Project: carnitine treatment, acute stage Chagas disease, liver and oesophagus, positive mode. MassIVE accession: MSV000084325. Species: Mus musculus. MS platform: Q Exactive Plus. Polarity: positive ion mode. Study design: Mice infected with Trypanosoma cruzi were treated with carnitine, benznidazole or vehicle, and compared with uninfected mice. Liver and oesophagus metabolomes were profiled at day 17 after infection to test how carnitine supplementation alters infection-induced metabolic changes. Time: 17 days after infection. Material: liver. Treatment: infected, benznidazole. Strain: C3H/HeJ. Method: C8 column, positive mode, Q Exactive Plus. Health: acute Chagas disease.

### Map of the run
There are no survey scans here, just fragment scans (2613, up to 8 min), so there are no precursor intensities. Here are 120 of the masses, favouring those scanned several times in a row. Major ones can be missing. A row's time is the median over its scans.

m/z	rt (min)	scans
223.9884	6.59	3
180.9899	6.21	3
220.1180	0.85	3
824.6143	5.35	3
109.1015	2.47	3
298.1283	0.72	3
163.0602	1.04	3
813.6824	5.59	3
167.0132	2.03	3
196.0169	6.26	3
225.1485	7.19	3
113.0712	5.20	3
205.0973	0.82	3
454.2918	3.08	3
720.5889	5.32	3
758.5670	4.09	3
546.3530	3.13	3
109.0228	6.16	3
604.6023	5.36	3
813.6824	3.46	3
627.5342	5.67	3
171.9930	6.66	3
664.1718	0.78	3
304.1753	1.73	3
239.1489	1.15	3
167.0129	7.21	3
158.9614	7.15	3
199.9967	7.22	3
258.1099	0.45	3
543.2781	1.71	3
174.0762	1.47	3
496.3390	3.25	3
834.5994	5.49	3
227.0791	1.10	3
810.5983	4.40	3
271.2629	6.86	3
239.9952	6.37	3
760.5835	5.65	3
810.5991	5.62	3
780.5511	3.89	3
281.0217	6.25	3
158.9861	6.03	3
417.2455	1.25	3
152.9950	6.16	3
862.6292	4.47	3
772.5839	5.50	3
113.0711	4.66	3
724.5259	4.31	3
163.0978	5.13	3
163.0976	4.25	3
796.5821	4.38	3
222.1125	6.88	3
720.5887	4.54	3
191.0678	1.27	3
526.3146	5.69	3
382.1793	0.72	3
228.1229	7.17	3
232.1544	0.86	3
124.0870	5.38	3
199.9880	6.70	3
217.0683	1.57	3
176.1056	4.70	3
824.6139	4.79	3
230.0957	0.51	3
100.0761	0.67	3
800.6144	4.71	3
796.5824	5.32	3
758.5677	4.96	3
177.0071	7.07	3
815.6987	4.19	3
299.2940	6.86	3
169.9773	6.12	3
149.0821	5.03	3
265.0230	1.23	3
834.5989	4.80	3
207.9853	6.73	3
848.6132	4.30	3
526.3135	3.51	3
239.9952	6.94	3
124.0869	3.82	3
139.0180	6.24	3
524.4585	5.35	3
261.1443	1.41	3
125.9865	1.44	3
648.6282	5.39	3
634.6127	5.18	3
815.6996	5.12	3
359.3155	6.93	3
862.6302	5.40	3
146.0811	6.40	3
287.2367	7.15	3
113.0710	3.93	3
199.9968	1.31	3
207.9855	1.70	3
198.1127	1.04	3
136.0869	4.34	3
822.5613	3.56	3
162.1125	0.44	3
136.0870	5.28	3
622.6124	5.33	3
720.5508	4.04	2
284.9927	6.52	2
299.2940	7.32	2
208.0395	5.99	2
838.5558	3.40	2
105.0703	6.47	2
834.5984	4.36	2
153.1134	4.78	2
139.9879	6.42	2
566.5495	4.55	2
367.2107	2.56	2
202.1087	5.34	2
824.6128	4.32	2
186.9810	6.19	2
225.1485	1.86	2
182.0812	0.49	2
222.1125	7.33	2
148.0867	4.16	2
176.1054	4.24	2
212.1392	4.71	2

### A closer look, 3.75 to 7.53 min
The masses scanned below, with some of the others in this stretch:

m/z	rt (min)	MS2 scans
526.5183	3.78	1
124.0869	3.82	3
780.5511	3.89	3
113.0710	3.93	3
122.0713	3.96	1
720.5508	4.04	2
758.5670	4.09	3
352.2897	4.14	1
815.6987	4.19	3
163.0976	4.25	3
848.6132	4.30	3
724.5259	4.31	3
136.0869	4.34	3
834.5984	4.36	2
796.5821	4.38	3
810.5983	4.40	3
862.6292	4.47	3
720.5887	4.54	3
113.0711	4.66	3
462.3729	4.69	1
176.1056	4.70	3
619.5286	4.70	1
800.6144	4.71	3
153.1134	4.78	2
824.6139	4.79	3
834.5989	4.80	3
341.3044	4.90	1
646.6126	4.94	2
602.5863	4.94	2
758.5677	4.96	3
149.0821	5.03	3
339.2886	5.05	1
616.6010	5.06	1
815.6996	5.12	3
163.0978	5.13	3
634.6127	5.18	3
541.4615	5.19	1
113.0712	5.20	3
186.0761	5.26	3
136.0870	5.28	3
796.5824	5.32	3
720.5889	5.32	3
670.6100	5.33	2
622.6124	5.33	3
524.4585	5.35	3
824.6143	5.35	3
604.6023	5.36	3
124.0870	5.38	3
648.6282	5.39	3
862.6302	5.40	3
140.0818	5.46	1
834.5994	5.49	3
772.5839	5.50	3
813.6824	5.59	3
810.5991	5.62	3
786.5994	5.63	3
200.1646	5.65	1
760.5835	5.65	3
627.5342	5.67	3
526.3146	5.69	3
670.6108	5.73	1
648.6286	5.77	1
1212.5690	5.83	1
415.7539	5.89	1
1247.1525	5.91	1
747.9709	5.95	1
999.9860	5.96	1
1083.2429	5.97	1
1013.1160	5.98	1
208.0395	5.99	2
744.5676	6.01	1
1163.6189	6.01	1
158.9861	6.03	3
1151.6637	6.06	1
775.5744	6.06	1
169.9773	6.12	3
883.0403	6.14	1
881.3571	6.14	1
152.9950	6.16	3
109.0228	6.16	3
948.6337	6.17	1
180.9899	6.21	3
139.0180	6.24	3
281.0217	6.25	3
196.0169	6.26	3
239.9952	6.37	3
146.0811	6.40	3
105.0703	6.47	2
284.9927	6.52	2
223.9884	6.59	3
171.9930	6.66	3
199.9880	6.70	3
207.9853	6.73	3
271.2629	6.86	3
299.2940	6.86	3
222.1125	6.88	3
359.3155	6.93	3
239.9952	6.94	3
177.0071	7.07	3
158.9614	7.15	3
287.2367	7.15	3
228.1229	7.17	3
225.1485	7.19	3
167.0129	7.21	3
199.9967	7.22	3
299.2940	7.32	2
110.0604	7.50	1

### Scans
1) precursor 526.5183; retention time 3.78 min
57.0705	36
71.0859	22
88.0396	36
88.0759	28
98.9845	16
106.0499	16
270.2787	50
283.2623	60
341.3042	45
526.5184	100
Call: Tentative formulas, best first: C33H68NO3+, score 0.74. If right, neutral C33H67NO3, [M+H]+. Assuming C33H68NO3+: peaks explained: 341.3042 C21H41O3+, 283.2623 C18H35O2+, 270.2787 C17H36NO+, 106.0499 C3H8NO3+, 88.0759 C4H10NO+, 88.0396 C3H6NO2+, 71.0859 C5H11+, 57.0705 C4H9+. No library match.

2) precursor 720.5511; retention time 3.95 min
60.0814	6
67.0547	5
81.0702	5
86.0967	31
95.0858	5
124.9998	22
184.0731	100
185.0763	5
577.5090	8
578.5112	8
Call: Composition C39H79NO8P+; not identified further. Confidence 1.00. Class: Glycerophospholipids.
Peak assignments: m/z 184.0731 C5H15NO4P+; m/z 124.9998 C2H6O4P+; m/z 95.0858 C7H11+; m/z 86.0967 C5H12N+; m/z 81.0702 C6H9+; m/z 67.0547 C5H7+; m/z 60.0814 C3H10N+

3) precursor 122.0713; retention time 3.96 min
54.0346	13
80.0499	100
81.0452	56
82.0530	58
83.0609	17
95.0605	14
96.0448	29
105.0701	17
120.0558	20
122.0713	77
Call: Composition C6H8N3+; not identified further. Confidence 0.97.
Peak assignments: m/z 122.0713 C6H8N3+ precursor; m/z 95.0605 C5H7N2+; m/z 83.0609 C4H7N2+; m/z 81.0452 C4H5N2+; m/z 80.0499 C5H6N+; m/z 54.0346 C3H4N+

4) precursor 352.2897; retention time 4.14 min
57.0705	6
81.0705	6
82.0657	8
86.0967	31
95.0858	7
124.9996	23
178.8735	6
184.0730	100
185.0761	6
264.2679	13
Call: By mass alone: 95.0858 C7H11+, 86.0967 C5H12N+, 82.0657 C5H8N+, 81.0705 C6H9+, 57.0705 C4H9+. Formula: undetermined. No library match.

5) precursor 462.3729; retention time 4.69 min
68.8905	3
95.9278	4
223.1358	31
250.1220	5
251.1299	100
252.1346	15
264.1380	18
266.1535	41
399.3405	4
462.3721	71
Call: Ion C32H48NO+; neutral C32H47NO, RDBE 10; structure open.
Peak assignments: m/z 462.3721 C32H48NO+ precursor; m/z 266.1535 C18H20NO+; m/z 264.1380 C18H18NO+; m/z 251.1299 C17H17NO+•; m/z 250.1220 C17H16NO+; m/z 223.1358 C16H17N+•

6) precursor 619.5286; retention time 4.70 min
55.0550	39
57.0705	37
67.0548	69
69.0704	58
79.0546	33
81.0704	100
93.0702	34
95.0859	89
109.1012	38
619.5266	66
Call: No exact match. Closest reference: DG 36:2 ([M+H]+ 621.5453), shifted by -2.0157 (-H2). (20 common, 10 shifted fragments) So [M+H]+ of C39H70O5. Reads as two fewer hydrogens (one more ring or double bond). The link is tentative.
Peak assignments: m/z 619.5266 C39H71O5+ precursor; m/z 109.1012 C8H13+; m/z 95.0859 C7H11+; m/z 93.0702 C7H9+; m/z 81.0704 C6H9+; m/z 79.0546 C6H7+; m/z 69.0704 C5H9+; m/z 67.0548 C5H7+; m/z 57.0705 C4H9+; m/z 55.0550 C4H7+

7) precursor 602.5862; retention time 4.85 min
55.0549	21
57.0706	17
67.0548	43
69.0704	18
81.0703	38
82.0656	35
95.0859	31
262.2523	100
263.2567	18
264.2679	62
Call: Composition C40H76NO2+; not identified further. Confidence 1.00.
Peak assignments: m/z 264.2679 C18H34N+; m/z 262.2523 C18H32N+; m/z 95.0859 C7H11+; m/z 82.0656 C5H8N+; m/z 81.0703 C6H9+; m/z 69.0704 C5H9+; m/z 67.0548 C5H7+; m/z 57.0706 C4H9+; m/z 55.0549 C4H7+

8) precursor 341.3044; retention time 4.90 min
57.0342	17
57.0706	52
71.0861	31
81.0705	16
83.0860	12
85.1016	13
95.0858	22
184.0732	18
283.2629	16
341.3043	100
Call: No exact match. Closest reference: MG 22:0 ([M+H-H2O]+ 397.3676), shifted by -56.0626 (-C4H8). 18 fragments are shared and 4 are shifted. That gives C21H41O3+. Treat the relationship as a lead only.
Peak assignments: m/z 341.3043 C21H41O3+ precursor; m/z 95.0858 C7H11+; m/z 85.1016 C6H13+; m/z 83.0860 C6H11+; m/z 81.0705 C6H9+; m/z 71.0861 C5H11+; m/z 57.0706 C4H9+; m/z 57.0342 C3H5O+

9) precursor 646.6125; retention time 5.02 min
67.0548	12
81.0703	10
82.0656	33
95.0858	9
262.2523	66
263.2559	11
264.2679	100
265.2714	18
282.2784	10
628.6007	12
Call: [M+H]+ of Cer 42:3;O2, C42H79NO3 (rule-based lipid annotation).
Peak assignments: m/z 628.6007 C42H78NO2+; m/z 282.2784 C18H36NO+; m/z 264.2679 C18H34N+; m/z 262.2523 C18H32N+; m/z 95.0858 C7H11+; m/z 82.0656 C5H8N+; m/z 81.0703 C6H9+; m/z 67.0548 C5H7+

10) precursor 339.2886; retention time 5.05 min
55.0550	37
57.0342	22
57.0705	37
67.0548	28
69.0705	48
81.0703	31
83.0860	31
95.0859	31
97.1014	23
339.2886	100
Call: C21H39O3+; most likely C21H40O4 as [M+H-H2O]+. No structure assigned. Confidence 0.94.
Peak assignments: m/z 339.2886 C21H39O3+ precursor; m/z 97.1014 C7H13+; m/z 95.0859 C7H11+; m/z 83.0860 C6H11+; m/z 81.0703 C6H9+; m/z 69.0705 C5H9+; m/z 67.0548 C5H7+; m/z 57.0705 C4H9+; m/z 57.0342 C3H5O+; m/z 55.0550 C4H7+

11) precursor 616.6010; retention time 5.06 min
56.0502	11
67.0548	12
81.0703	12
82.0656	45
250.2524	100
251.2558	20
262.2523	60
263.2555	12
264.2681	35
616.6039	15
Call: [M+H-H2O]+ of Cer 41:2;O2, C41H79NO3 (rule-based lipid annotation).
Peak assignments: m/z 616.6039 C41H78NO2+ precursor; m/z 264.2681 C18H34N+; m/z 262.2523 C18H32N+; m/z 250.2524 C17H32N+; m/z 82.0656 C5H8N+; m/z 81.0703 C6H9+; m/z 67.0548 C5H7+; m/z 56.0502 C3H6N+

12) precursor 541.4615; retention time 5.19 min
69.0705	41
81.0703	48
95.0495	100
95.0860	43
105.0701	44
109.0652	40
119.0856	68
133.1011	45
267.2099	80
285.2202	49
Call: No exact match. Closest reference: Oleanolic acid, CC1(C)CCC2(C(=O)O)CCC3(C)C(=CCC4C5(C)CCC(O)C(C)(C)C5CCC43C)C2C1 ([M+H]+ 457.3676), shifted by +84.0939 (+C6H12). (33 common, 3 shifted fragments) Ion C36H61O3+, neutral C36H60O3. The formula is firmer than the structure.
Peak assignments: m/z 267.2099 C20H27+; m/z 133.1011 C10H13+; m/z 119.0856 C9H11+; m/z 109.0652 C7H9O+; m/z 105.0701 C8H9+; m/z 95.0860 C7H11+; m/z 95.0495 C6H7O+; m/z 81.0703 C6H9+; m/z 69.0705 C5H9+

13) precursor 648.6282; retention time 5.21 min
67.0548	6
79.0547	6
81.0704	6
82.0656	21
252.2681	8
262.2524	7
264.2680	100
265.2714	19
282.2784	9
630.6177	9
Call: Level 3: Cer 18:1;O2/24:1 | C42H81NO3 | [M+H]+.
Peak assignments: m/z 630.6177 C42H80NO2+; m/z 282.2784 C18H36NO+; m/z 264.2680 C18H34N+; m/z 262.2524 C18H32N+; m/z 252.2681 C17H34N+; m/z 82.0656 C5H8N+; m/z 81.0704 C6H9+; m/z 79.0547 C6H7+; m/z 67.0548 C5H7+

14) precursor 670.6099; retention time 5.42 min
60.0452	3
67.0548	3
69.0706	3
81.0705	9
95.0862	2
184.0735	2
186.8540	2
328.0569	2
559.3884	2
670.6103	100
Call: This mass peaks at the same time as that of scan 13, and together they fit one molecule, C42H81NO3, as [M+H]+ there and [M+Na]+ here. [M+Na]+ of Cer 42:2;O2, C42H81NO3. Another ion of the same compound would help confirm this. Confidence 0.92.
Peak assignments: m/z 670.6103 C42H81NNaO3+ precursor; m/z 95.0862 C7H11+; m/z 81.0705 C6H9+; m/z 69.0706 C5H9+; m/z 67.0548 C5H7+; m/z 60.0452 C2H6NO+

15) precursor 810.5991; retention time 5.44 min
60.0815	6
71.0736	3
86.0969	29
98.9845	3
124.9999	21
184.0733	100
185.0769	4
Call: Lipid: PC 38:4 (C46H84NO8P, [M+H]+).
Peak assignments: m/z 184.0733 C5H15NO4P+; m/z 124.9999 C2H6O4P+; m/z 86.0969 C5H12N+; m/z 60.0815 C3H10N+

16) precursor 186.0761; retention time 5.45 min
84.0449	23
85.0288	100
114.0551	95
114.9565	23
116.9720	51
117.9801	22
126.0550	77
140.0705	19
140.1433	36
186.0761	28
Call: Composition C8H12NO4+; not identified further. Confidence 0.99.
Peak assignments: m/z 186.0761 C8H12NO4+ precursor; m/z 140.0705 C7H10NO2+; m/z 126.0550 C6H8NO2+; m/z 114.0551 C5H8NO2+; m/z 85.0288 C4H5O2+; m/z 84.0449 C4H6NO+

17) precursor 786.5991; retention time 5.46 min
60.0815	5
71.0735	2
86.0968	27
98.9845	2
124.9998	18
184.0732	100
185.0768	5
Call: Fragments are those of a phosphatidylcholine. Mass fits PC 36:2, C44H84NO8P, as [M+H]+.
Peak assignments: m/z 184.0732 C5H15NO4P+; m/z 124.9998 C2H6O4P+; m/z 86.0968 C5H12N+; m/z 60.0815 C3H10N+

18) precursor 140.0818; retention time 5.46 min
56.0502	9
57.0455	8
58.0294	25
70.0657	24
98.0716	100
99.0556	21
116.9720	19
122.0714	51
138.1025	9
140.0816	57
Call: Composition C6H10N3O+; not identified further. Confidence 0.99.
Peak assignments: m/z 140.0816 C6H10N3O+ precursor; m/z 122.0714 C6H8N3+; m/z 99.0556 C4H7N2O+; m/z 98.0716 C4H8N3+; m/z 70.0657 C4H8N+; m/z 58.0294 C2H4NO+; m/z 57.0455 C2H5N2+; m/z 56.0502 C3H6N+

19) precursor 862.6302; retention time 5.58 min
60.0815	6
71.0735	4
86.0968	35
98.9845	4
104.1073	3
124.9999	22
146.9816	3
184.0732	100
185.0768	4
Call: C50H89NO8P+; most likely C50H88NO8P as [M+H]+. No structure assigned. Confidence 0.93.
Peak assignments: m/z 184.0732 C5H15NO4P+; m/z 124.9999 C2H6O4P+; m/z 86.0968 C5H12N+; m/z 60.0815 C3H10N+

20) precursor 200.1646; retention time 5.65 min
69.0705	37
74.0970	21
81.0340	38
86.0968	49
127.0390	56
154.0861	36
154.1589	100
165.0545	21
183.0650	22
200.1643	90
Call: C11H22NO2+; most likely C11H21NO2 as [M+H]+. No structure assigned. Confidence 0.91.
Peak assignments: m/z 200.1643 C11H22NO2+ precursor; m/z 154.1589 C10H20N+; m/z 86.0968 C5H12N+; m/z 81.0340 C5H5O+; m/z 74.0970 C4H12N+; m/z 69.0705 C5H9+

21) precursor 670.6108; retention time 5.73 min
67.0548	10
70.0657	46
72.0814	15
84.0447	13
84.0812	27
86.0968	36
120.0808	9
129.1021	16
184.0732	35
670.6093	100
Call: By mass alone: 120.0808 C8H10N+, 86.0968 C5H12N+, 84.0812 C5H10N+, 84.0447 C4H6NO+, 72.0814 C4H10N+, 70.0657 C4H8N+, 67.0548 C5H7+. Often a marker: 120.0808 (phenylalanine immonium), 84.0812 (lysine or pipecolate immonium), 84.0447 (glutamate or glutamine fragment); isomers are possible. Formula: undetermined. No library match.

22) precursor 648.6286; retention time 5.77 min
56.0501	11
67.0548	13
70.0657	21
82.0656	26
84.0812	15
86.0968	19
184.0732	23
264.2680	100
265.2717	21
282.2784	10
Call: [M+H]+ of Cer 18:1;O2/24:1, C42H81NO3 (rule-based lipid annotation).
Peak assignments: m/z 282.2784 C18H36NO+; m/z 264.2680 C18H34N+; m/z 84.0812 C5H10N+; m/z 82.0656 C5H8N+; m/z 70.0657 C4H8N+; m/z 67.0548 C5H7+; m/z 56.0501 C3H6N+

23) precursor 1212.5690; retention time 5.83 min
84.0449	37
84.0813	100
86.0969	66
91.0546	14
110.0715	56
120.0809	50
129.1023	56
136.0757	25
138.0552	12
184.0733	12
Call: By mass alone: 138.0552 C7H8NO2+, 120.0809 C8H10N+, 110.0715 C5H8N3+, 91.0546 C7H7+, 86.0969 C5H12N+, 84.0813 C5H10N+, 84.0449 C4H6NO+. Often a marker: 120.0809 (phenylalanine immonium), 110.0715 (histidine immonium), 84.0813 (lysine or pipecolate immonium); isomers are possible. Formula: undetermined. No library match.

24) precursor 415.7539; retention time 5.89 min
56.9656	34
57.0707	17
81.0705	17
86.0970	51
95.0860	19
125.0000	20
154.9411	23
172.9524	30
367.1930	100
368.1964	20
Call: By mass alone: 95.0860 C7H11+, 86.0970 C5H12N+, 81.0705 C6H9+, 57.0707 C4H9+. Formula: undetermined. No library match.

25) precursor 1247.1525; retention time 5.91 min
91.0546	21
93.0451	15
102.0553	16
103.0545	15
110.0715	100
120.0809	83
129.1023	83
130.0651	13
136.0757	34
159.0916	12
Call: By mass alone: 159.0916 C10H11N2+, 130.0651 C9H8N+, 120.0809 C8H10N+, 110.0715 C5H8N3+, 103.0545 C8H7+, 102.0553 C4H8NO2+, 93.0451 C5H5N2+, 91.0546 C7H7+. Often a marker: 120.0809 (phenylalanine immonium), 110.0715 (histidine immonium), 91.0546 (benzyl or tropylium); isomers are possible. Formula: undetermined. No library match.

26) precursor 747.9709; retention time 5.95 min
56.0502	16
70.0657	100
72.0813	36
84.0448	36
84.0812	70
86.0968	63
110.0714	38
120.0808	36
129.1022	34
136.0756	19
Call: By mass alone: 120.0808 C8H10N+, 110.0714 C5H8N3+, 86.0968 C5H12N+, 84.0812 C5H10N+, 84.0448 C4H6NO+, 72.0813 C4H10N+, 70.0657 C4H8N+, 56.0502 C3H6N+. Often a marker: 120.0808 (phenylalanine immonium), 110.0714 (histidine immonium), 84.0812 (lysine or pipecolate immonium); isomers are possible. Formula: undetermined. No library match.

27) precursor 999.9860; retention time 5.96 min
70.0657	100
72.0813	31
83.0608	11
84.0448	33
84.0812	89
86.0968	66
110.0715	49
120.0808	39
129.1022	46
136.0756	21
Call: By mass alone: 120.0808 C8H10N+, 110.0715 C5H8N3+, 86.0968 C5H12N+, 84.0812 C5H10N+, 84.0448 C4H6NO+, 83.0608 C4H7N2+, 72.0813 C4H10N+, 70.0657 C4H8N+. Often a marker: 120.0808 (phenylalanine immonium), 110.0715 (histidine immonium), 86.0968 (leucine or isoleucine immonium); isomers are possible. Formula: undetermined. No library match.

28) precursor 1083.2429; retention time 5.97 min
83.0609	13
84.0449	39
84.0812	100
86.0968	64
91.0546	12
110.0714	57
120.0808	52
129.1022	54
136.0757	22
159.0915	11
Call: By mass alone: 159.0915 C10H11N2+, 120.0808 C8H10N+, 110.0714 C5H8N3+, 91.0546 C7H7+, 86.0968 C5H12N+, 84.0812 C5H10N+, 84.0449 C4H6NO+, 83.0609 C4H7N2+. Often a marker: 120.0808 (phenylalanine immonium), 110.0714 (histidine immonium), 86.0968 (leucine or isoleucine immonium); isomers are possible. Formula: undetermined. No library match.

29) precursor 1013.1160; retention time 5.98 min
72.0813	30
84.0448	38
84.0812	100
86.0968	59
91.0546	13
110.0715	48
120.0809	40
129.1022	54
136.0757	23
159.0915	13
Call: By mass alone: 159.0915 C10H11N2+, 120.0809 C8H10N+, 110.0715 C5H8N3+, 91.0546 C7H7+, 86.0968 C5H12N+, 84.0812 C5H10N+, 84.0448 C4H6NO+, 72.0813 C4H10N+. Often a marker: 120.0809 (phenylalanine immonium), 110.0715 (histidine immonium), 86.0968 (leucine or isoleucine immonium); isomers are possible. Formula: undetermined. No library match.

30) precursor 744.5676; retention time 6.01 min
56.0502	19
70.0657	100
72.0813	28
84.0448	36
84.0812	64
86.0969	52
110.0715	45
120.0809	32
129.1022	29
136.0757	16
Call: By mass alone: 120.0809 C8H10N+, 110.0715 C5H8N3+, 86.0969 C5H12N+, 84.0812 C5H10N+, 84.0448 C4H6NO+, 72.0813 C4H10N+, 70.0657 C4H8N+, 56.0502 C3H6N+. Often a marker: 120.0809 (phenylalanine immonium), 110.0715 (histidine immonium), 84.0812 (lysine or pipecolate immonium); isomers are possible. Formula: undetermined. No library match.

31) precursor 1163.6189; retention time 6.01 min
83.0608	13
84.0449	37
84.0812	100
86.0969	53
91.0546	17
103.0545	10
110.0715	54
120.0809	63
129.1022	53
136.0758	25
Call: By mass alone: 120.0809 C8H10N+, 110.0715 C5H8N3+, 103.0545 C8H7+, 91.0546 C7H7+, 86.0969 C5H12N+, 84.0812 C5H10N+, 84.0449 C4H6NO+, 83.0608 C4H7N2+. Often a marker: 120.0809 (phenylalanine immonium), 110.0715 (histidine immonium), 91.0546 (benzyl or tropylium); isomers are possible. Formula: undetermined. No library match.

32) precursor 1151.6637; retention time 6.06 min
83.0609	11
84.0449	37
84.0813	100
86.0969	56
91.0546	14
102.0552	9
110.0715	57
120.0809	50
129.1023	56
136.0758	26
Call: By mass alone: 120.0809 C8H10N+, 110.0715 C5H8N3+, 102.0552 C4H8NO2+, 91.0546 C7H7+, 86.0969 C5H12N+, 84.0813 C5H10N+, 84.0449 C4H6NO+, 83.0609 C4H7N2+. Often a marker: 120.0809 (phenylalanine immonium), 110.0715 (histidine immonium), 86.0969 (leucine or isoleucine immonium); isomers are possible. Formula: undetermined. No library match.

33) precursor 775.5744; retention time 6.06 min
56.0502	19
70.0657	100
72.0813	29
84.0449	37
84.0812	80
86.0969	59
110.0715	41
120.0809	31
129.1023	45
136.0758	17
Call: By mass alone: 120.0809 C8H10N+, 110.0715 C5H8N3+, 86.0969 C5H12N+, 84.0812 C5H10N+, 84.0449 C4H6NO+, 72.0813 C4H10N+, 70.0657 C4H8N+, 56.0502 C3H6N+. Often a marker: 120.0809 (phenylalanine immonium), 110.0715 (histidine immonium), 86.0969 (leucine or isoleucine immonium); isomers are possible. Formula: undetermined. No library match.

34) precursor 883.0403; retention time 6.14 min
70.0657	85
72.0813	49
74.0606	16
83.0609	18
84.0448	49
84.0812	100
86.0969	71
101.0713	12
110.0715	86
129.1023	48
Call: By mass alone: 110.0715 C5H8N3+, 101.0713 C4H9N2O+, 86.0969 C5H12N+, 84.0812 C5H10N+, 84.0448 C4H6NO+, 83.0609 C4H7N2+, 74.0606 C3H8NO+, 72.0813 C4H10N+, 70.0657 C4H8N+. Often a marker: 110.0715 (histidine immonium), 86.0969 (leucine or isoleucine immonium), 84.0812 (lysine or pipecolate immonium); isomers are possible. Formula: undetermined. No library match.

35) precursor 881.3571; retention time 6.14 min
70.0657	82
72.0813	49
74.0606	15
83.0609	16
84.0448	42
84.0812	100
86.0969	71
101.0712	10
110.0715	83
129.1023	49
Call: By mass alone: 110.0715 C5H8N3+, 101.0712 C4H9N2O+, 86.0969 C5H12N+, 84.0812 C5H10N+, 84.0448 C4H6NO+, 83.0609 C4H7N2+, 74.0606 C3H8NO+, 72.0813 C4H10N+, 70.0657 C4H8N+. Often a marker: 110.0715 (histidine immonium), 86.0969 (leucine or isoleucine immonium), 84.0812 (lysine or pipecolate immonium); isomers are possible. Formula: undetermined. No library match.

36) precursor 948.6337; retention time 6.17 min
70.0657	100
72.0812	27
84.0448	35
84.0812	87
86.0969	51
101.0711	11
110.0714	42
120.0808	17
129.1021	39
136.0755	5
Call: By mass alone: 120.0808 C8H10N+, 110.0714 C5H8N3+, 101.0711 C4H9N2O+, 86.0969 C5H12N+, 84.0812 C5H10N+, 84.0448 C4H6NO+, 72.0812 C4H10N+, 70.0657 C4H8N+. Often a marker: 120.0808 (phenylalanine immonium), 110.0714 (histidine immonium), 86.0969 (leucine or isoleucine immonium); isomers are possible. Formula: undetermined. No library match.

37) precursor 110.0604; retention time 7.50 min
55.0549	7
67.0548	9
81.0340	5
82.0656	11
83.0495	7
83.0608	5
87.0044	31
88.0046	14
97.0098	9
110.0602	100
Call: Composition C6H8NO+; not identified further. A better scan would help confirm this.

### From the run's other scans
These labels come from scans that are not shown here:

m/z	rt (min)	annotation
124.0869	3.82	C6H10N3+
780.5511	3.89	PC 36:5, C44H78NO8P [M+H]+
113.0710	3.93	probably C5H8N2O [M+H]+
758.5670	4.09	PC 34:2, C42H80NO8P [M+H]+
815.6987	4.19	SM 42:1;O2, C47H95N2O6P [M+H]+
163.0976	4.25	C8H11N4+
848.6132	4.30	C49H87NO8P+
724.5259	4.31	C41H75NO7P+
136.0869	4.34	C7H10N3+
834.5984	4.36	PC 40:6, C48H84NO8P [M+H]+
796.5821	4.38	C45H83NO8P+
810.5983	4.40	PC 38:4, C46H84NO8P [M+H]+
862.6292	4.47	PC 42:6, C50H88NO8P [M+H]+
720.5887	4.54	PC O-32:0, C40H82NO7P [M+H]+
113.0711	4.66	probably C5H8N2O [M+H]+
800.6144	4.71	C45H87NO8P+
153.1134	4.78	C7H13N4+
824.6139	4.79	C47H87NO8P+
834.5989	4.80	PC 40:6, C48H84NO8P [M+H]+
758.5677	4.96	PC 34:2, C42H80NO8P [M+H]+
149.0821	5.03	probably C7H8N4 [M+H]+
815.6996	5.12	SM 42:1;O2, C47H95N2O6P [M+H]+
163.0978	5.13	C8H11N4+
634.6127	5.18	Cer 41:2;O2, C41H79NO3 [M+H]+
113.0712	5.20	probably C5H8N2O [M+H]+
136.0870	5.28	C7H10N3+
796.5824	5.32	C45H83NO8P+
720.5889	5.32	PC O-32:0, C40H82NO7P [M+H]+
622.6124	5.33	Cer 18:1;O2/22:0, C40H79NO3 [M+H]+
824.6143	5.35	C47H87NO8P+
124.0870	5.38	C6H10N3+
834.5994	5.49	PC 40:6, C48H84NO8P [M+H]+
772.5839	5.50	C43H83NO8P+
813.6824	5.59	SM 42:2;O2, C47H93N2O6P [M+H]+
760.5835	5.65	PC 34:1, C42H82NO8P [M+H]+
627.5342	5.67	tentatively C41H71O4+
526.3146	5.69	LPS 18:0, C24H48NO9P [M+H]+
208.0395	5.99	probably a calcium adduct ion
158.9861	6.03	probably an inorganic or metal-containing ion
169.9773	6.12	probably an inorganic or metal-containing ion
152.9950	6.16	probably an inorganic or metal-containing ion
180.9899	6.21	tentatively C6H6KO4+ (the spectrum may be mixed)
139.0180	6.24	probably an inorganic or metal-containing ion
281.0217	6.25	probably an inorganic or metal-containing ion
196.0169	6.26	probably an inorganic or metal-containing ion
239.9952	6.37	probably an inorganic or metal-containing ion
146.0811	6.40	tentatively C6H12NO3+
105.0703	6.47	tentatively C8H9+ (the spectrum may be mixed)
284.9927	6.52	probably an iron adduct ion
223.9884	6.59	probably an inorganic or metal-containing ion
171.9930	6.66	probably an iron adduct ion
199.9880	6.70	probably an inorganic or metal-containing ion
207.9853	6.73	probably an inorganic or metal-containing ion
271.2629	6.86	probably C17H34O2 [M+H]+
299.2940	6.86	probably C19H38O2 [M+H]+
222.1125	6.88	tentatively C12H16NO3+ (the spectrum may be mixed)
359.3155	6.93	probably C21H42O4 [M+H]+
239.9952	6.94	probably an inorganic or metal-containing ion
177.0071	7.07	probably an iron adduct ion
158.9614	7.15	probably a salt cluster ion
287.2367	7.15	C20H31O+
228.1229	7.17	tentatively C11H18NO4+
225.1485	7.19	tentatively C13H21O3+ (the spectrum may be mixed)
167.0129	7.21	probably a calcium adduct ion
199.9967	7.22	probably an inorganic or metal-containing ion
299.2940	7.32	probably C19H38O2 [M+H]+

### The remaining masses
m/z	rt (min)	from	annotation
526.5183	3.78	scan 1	not assigned
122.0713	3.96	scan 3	C6H8N3+
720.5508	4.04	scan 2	C39H79NO8P+
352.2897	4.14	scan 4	not assigned
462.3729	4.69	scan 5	C32H48NO+
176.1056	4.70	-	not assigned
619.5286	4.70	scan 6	probably C39H70O5 [M+H]+
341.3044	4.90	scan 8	C21H41O3+
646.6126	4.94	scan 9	Cer 42:3;O2, C42H79NO3 [M+H]+
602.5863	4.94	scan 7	C40H76NO2+
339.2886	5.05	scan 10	probably C21H40O4 [M+H-H2O]+
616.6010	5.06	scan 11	Cer 41:2;O2, C41H79NO3 [M+H-H2O]+
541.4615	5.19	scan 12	probably C36H60O3 [M+H]+
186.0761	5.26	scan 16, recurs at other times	C8H12NO4+ (perhaps background, or a peak's tail)
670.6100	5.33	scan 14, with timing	probably [M+Na]+ of the molecule that gives 648.6282 (Cer 18:1;O2/24:1)
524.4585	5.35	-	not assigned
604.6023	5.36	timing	probably [M+H-H2O]+ of the molecule that gives 622.6124 (Cer 18:1;O2/22:0)
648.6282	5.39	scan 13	Cer 18:1;O2/24:1, C42H81NO3 [M+H]+
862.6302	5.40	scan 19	probably C50H88NO8P [M+H]+
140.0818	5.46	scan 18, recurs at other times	C6H10N3O+ (perhaps background, or a peak's tail)
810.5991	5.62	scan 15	PC 38:4, C46H84NO8P [M+H]+
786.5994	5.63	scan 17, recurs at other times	PC 36:2, C44H84NO8P [M+H]+ (perhaps background, or a peak's tail)
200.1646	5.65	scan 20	probably C11H21NO2 [M+H]+
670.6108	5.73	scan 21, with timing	probably [M+Na]+ of the molecule that gives 648.6286 (Cer 18:1;O2/24:1)
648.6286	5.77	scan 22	Cer 18:1;O2/24:1, C42H81NO3 [M+H]+
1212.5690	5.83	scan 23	not assigned
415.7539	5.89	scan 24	not assigned
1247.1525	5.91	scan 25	not assigned
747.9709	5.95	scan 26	not assigned
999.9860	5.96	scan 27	not assigned
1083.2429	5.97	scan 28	not assigned
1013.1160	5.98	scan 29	not assigned
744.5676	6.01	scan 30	not assigned
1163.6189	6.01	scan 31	not assigned
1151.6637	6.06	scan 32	not assigned
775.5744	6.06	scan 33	not assigned
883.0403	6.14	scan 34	not assigned
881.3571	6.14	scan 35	not assigned
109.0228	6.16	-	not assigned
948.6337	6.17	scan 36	not assigned
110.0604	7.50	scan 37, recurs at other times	probably C6H8NO+ (perhaps background, or a peak's tail)

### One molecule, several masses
- At 5.33 min, 2 masses probably come from one molecule, Cer 18:1;O2/22:0 (C40H79NO3): 622.6124 [M+H]+ and 604.6023 [M+H-H2O]+.
- At 5.39 min, 2 masses probably come from one molecule, Cer 18:1;O2/24:1 (C42H81NO3): 648.6282 [M+H]+ and 670.6100 [M+Na]+.
- At 5.77 min, 2 masses probably come from one molecule, Cer 18:1;O2/24:1 (C42H81NO3): 648.6286 [M+H]+ and 670.6108 [M+Na]+.